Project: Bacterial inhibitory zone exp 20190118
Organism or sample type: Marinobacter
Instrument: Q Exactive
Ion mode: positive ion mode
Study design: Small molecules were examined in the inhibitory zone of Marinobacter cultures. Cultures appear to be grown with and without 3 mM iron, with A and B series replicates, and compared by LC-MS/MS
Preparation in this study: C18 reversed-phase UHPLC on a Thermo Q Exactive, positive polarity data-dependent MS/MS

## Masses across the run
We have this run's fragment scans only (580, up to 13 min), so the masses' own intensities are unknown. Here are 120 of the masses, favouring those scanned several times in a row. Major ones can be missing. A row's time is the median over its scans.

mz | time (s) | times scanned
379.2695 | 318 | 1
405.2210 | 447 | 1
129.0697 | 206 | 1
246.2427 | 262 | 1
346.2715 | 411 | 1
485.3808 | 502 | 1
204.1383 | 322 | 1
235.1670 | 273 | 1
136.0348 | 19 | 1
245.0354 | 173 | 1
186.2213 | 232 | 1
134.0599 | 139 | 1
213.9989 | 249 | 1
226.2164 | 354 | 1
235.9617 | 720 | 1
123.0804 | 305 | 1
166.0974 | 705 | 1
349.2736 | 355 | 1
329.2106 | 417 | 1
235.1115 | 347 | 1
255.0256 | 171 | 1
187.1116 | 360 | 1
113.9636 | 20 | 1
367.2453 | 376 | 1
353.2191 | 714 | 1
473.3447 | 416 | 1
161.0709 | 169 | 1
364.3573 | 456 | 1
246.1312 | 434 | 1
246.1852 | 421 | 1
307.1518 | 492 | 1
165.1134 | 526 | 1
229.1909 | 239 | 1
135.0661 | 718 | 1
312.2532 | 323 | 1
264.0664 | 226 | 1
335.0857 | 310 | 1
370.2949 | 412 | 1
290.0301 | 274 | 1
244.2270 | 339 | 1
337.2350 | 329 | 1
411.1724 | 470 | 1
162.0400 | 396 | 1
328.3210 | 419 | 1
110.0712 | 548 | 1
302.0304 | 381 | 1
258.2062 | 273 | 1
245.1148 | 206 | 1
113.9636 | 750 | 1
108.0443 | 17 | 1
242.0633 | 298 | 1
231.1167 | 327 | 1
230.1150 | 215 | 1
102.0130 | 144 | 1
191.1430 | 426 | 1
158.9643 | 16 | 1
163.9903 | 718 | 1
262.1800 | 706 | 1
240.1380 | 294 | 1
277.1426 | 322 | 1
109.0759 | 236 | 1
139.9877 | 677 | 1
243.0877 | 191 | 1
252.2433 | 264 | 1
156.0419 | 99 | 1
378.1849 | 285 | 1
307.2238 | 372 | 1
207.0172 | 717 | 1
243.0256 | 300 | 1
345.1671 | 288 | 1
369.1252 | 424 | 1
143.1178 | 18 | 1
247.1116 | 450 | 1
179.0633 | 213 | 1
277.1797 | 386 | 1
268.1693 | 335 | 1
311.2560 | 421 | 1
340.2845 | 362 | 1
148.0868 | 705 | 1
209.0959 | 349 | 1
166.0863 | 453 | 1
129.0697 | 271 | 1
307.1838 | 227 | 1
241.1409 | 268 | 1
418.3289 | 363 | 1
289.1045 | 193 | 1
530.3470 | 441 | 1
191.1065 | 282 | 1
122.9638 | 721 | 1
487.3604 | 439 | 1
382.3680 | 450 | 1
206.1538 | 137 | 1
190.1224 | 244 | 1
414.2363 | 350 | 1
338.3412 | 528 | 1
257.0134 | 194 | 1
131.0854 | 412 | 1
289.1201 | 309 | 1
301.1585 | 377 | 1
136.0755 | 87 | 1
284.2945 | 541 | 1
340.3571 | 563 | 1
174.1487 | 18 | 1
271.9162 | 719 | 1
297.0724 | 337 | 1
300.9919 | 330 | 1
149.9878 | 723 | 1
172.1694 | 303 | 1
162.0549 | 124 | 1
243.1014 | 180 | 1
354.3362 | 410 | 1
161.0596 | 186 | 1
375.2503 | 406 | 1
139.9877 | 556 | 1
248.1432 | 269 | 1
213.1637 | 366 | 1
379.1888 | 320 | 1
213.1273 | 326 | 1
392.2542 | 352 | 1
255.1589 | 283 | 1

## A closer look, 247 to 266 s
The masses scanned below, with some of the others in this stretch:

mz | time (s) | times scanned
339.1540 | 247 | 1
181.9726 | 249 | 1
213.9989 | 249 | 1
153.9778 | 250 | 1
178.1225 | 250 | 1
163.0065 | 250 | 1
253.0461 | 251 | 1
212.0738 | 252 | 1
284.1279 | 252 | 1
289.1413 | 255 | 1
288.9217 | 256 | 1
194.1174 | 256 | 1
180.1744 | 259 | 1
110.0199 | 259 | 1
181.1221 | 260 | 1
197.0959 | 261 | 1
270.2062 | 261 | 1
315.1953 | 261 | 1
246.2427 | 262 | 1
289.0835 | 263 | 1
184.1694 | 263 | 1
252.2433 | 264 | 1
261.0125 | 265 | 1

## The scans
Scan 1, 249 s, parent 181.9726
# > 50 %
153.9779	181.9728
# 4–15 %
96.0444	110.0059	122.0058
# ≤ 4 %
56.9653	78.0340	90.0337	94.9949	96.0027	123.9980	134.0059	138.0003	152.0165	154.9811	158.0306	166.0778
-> C7H4NOS2+; most likely C7H3NOS2 as [M+H]+. No structure assigned. Estimated probability 0.78.
Fragment ions:
181.9728 precursor
153.9779 C6H4NS2+
122.0058 C6H4NS+
110.0059 C5H4NS+
78.0340 C5H4N+

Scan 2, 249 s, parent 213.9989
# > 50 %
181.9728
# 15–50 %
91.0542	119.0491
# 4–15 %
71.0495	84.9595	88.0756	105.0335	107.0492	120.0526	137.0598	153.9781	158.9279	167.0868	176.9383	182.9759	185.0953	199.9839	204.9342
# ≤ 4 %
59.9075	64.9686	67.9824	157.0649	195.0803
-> C8H8NO2S2+; most likely C8H7NO2S2 as [M+H]+. No structure assigned. Estimated probability 0.87.
Fragment ions:
199.9839 C7H6NO2S2+
181.9728 C7H4NOS2+
153.9781 C6H4NS2+
119.0491 C8H7O+
107.0492 C7H7O+
105.0335 C7H5O+
91.0542 C7H7+
Ranked candidates for C8H7NO2S2 [M+H]+:
0.11 methyl 2-isothiocyanato-5-methylthiophene-3-carboxylate, COC(=O)c1cc(C)sc1N=C=S
0.89 other

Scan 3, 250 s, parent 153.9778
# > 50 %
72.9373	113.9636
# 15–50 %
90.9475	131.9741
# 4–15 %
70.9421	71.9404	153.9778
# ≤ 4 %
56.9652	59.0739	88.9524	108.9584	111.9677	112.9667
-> Reads as inorganic or metal-containing ion. Estimated probability 0.80.

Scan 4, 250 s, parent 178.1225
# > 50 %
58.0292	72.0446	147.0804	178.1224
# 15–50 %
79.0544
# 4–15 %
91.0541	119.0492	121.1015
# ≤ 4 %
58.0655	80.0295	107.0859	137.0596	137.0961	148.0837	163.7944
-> C11H16NO+; most likely C11H15NO as [M+H]+. No structure assigned. Estimated probability 0.96.
Fragment ions:
178.1224 precursor
147.0804 C10H11O+
121.1015 C9H13+
119.0492 C8H7O+
91.0541 C7H7+
79.0544 C6H7+
72.0446 C3H6NO+
58.0292 C2H4NO+
Ranked candidates for C11H15NO [M+H]+:
0.09 N-methyl-4-propylbenzamide, CCCc1ccc(C(=O)NC)cc1
0.04 N-methyl-4-propan-2-ylbenzamide, CNC(=O)c1ccc(C(C)C)cc1
0.87 other

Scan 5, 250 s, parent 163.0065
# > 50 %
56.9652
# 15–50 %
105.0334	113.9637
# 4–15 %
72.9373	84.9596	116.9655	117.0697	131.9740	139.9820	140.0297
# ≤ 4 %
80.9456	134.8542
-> Reads as inorganic or metal-containing ion. Estimated probability 0.80.

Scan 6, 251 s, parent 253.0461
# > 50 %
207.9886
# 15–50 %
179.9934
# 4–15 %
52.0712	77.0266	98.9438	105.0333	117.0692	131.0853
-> C11H13N2OS2+; most likely C11H12N2OS2 as [M+H]+. No structure assigned. Estimated probability 0.84.
Fragment ions:
207.9886 C9H6NOS2+
179.9934 C8H6NS2+
131.0853 C10H11+
117.0692 C9H9+
105.0333 C7H5O+
Ranked candidates for C11H12N2OS2 [M+H]+:
0.12 CCN1C(=O)C(=Cc2ccc(C)s2)NC1=S
0.88 other

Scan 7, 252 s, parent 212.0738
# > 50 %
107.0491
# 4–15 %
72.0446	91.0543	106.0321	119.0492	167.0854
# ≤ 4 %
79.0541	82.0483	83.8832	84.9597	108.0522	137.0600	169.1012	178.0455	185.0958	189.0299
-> C10H14NO2S+; most likely C10H13NO2S as [M+H]+. No structure assigned. Estimated probability 0.83.
Fragment ions:
119.0492 C8H7O+
107.0491 C7H7O+
106.0321 C3H8NOS+
91.0543 C7H7+
72.0446 C3H6NO+

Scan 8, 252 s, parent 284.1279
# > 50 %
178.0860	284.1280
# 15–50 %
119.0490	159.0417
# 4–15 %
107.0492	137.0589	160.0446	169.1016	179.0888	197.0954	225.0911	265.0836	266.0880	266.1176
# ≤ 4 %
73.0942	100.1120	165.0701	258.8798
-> Composition C17H18NO3+; not identified further. Estimated probability 0.99.
Fragment ions:
284.1280 precursor
266.1176 C17H16NO2+
225.0911 C15H13O2+
197.0954 C14H13O+
178.0860 C10H12NO2+
169.1016 C13H13+
137.0589 C8H9O2+
119.0490 C8H7O+
107.0492 C7H7O+

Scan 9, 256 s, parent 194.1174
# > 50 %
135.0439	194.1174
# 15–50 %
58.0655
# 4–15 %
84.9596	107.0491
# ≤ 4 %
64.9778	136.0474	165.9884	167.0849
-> Tentatively (4-carboxyphenyl)methyl-trimethylazanium, C[N+](C)(C)Cc1ccc(C(=O)O)cc1 (C11H16NO2, [M]+). Estimated probability 0.57.
Fragment ions:
194.1174 precursor
135.0439 C8H7O2+
107.0491 C7H7O+
58.0655 C3H8N+
Ranked candidates for C11H16NO2 [M]+:
0.57 (4-carboxyphenyl)methyl-trimethylazanium, C[N+](C)(C)Cc1ccc(C(=O)O)cc1
0.06 (3-carboxyphenyl)methyl-trimethylazanium, C[N+](C)(C)Cc1cccc(C(=O)O)c1
0.37 other

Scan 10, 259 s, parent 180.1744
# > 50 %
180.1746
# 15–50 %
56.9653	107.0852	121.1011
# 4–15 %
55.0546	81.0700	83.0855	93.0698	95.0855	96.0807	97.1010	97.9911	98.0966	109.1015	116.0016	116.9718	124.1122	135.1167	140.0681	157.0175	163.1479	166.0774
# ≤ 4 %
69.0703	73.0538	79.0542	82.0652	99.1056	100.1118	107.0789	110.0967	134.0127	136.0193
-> C12H22N+; most likely C12H21N as [M+H]+. No structure assigned. Estimated probability 0.74.
Fragment ions:
180.1746 precursor
163.1479 C12H19+
135.1167 C10H15+
124.1122 C8H14N+
121.1011 C9H13+
110.0967 C7H12N+
109.1015 C8H13+
107.0852 C8H11+
100.1118 C6H14N+
98.0966 C6H12N+
97.1010 C7H13+
96.0807 C6H10N+
95.0855 C7H11+
93.0698 C7H9+
83.0855 C6H11+
82.0652 C5H8N+
81.0700 C6H9+
79.0542 C6H7+
69.0703 C5H9+
55.0546 C4H7+

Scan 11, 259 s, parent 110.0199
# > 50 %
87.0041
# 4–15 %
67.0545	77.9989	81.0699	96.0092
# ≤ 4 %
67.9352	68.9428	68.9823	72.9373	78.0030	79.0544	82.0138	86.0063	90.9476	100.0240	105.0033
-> Unknown.

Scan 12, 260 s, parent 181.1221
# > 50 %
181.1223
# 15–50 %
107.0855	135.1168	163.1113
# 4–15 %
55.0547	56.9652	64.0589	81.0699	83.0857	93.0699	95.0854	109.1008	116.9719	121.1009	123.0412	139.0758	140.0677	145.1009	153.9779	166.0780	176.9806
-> [M+H]+ of C11H16O2, probably Dihydroactinidiolide, CC1(C)CCCC2(C)OC(=O)C=C12. Estimated probability 0.78. Likely class: Benzofurans.
Fragment ions:
181.1223 precursor
163.1113 C11H15O+
145.1009 C11H13+
139.0758 C8H11O2+
135.1168 C10H15+
121.1009 C9H13+
109.1008 C8H13+
107.0855 C8H11+
95.0854 C7H11+
93.0699 C7H9+
83.0857 C6H11+
81.0699 C6H9+
55.0547 C4H7+
Ranked candidates for C11H16O2 [M+H]+:
0.78 Dihydroactinidiolide, CC1(C)CCCC2(C)OC(=O)C=C12
0.22 other

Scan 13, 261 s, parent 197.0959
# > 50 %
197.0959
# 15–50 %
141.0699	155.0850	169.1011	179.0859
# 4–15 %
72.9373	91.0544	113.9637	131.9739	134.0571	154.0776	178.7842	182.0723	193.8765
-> C14H13O+; most likely C14H12O as [M+H]+. No structure assigned. Estimated probability 0.91.
Fragment ions:
197.0959 precursor
182.0723 C13H10O+•
179.0859 C14H11+
169.1011 C13H13+
155.0850 C12H11+
154.0776 C12H10+•
141.0699 C11H9+
91.0544 C7H7+
Ranked candidates:
0.08 4b-methyl-8aH-fluoren-9-one, CC12C=CC=CC1C(=O)c1ccccc12 as [M+H]+
0.04 2-methyl-2H-benzo[h]chromene, CC1C=Cc2ccc3ccccc3c2O1 as [M+H]+
0.04 2-methyl-2-[(E)-2-phenylethenyl]-3H-pyran-6-one, CC1(C=Cc2ccccc2)CC=CC(=O)O1 as [M+H-H2O]+
0.84 other

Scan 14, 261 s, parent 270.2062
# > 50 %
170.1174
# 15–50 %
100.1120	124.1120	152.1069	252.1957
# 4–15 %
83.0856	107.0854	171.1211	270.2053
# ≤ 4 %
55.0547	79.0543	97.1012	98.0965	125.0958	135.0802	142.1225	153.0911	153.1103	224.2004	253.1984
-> C15H28NO3+; most likely C15H27NO3 as [M+H]+. No structure assigned. Estimated probability 0.98.
Fragment ions:
270.2053 precursor
252.1957 C15H26NO2+
170.1174 C9H16NO2+
152.1069 C9H14NO+
124.1120 C8H14N+
107.0854 C8H11+
100.1120 C6H14N+
83.0856 C6H11+

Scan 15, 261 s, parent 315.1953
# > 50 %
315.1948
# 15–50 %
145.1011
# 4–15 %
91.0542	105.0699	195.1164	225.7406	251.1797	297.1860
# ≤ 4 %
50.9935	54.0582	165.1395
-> Composition C20H27O3+; not identified further. Estimated probability 1.00.
Fragment ions:
315.1948 precursor
251.1797 C19H23+
195.1164 C15H15+
145.1011 C11H13+
105.0699 C8H9+
91.0542 C7H7+
Ranked candidates for C20H28O4 [M+H-H2O]+:
0.26 CC(C)(O)c1ccc2c(c1)C(O)CC1C(C)(C(=O)O)CCCC21C
0.74 other

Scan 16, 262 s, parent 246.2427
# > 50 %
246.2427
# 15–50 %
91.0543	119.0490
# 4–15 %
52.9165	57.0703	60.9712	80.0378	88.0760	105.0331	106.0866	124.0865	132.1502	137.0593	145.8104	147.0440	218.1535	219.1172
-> Tentative composition C14H32NO2+.

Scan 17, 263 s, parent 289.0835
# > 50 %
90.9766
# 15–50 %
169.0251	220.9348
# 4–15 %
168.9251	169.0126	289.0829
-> Tentative composition C17H14NaO3+. Much of the strong signal is not assigned to this ion.

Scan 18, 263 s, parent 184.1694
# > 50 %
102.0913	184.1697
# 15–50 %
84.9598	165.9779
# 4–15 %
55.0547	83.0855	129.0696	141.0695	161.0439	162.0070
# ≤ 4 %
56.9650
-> Tentative composition C11H22NO+. The call may need more than this one scan. Estimated probability 0.67.
Fragment ions:
184.1697 precursor
102.0913 C5H12NO+
83.0855 C6H11+
55.0547 C4H7+

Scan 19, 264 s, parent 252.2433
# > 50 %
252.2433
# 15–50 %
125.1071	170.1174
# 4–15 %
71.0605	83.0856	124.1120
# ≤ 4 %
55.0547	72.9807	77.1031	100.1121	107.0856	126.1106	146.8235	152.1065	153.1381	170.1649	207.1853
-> C15H30N3+; most likely C15H29N3 as [M+H]+. No structure assigned. Estimated probability 0.73.
Fragment ions:
252.2433 precursor
207.1853 C13H23N2+
170.1649 C9H20N3+
153.1381 C9H17N2+
125.1071 C7H13N2+
124.1120 C8H14N+
107.0856 C8H11+
100.1121 C6H14N+
83.0856 C6H11+
71.0605 C3H7N2+
55.0547 C4H7+
Ranked candidates for C15H29N3 [M+H]+:
0.21 2,3-dicyclohexyl-1,1-dimethylguanidine, CN(C)C(=NC1CCCCC1)NC1CCCCC1
0.79 other

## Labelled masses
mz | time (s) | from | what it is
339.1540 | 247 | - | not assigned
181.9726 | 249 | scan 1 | probably C7H3NOS2 [M+H]+
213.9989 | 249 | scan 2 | probably C8H7NO2S2 [M+H]+
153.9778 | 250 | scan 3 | probably an inorganic or metal-containing ion
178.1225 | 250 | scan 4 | probably C11H15NO [M+H]+
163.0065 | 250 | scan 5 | probably an inorganic or metal-containing ion
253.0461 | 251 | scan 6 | probably C11H12N2OS2 [M+H]+
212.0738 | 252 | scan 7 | probably C10H13NO2S [M+H]+
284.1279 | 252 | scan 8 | C17H18NO3+
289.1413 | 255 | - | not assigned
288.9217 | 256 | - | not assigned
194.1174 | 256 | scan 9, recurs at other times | tentatively (4-carboxyphenyl)methyl-trimethylazanium, C11H16NO2 [M]+, usually a lab contaminant (perhaps background, or a peak's tail)
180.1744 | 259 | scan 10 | probably C12H21N [M+H]+
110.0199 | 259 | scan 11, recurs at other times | not assigned (perhaps background, or a peak's tail)
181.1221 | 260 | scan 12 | likely Dihydroactinidiolide, C11H16O2 [M+H]+
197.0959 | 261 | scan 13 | probably C14H12O [M+H]+
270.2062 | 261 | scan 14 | probably C15H27NO3 [M+H]+
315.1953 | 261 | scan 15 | C20H27O3+
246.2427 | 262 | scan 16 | tentatively C14H32NO2+
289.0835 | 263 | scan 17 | tentatively C17H14NaO3+ (the spectrum may be mixed)
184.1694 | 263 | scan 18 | tentatively C11H22NO+
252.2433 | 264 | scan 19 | probably C15H29N3 [M+H]+
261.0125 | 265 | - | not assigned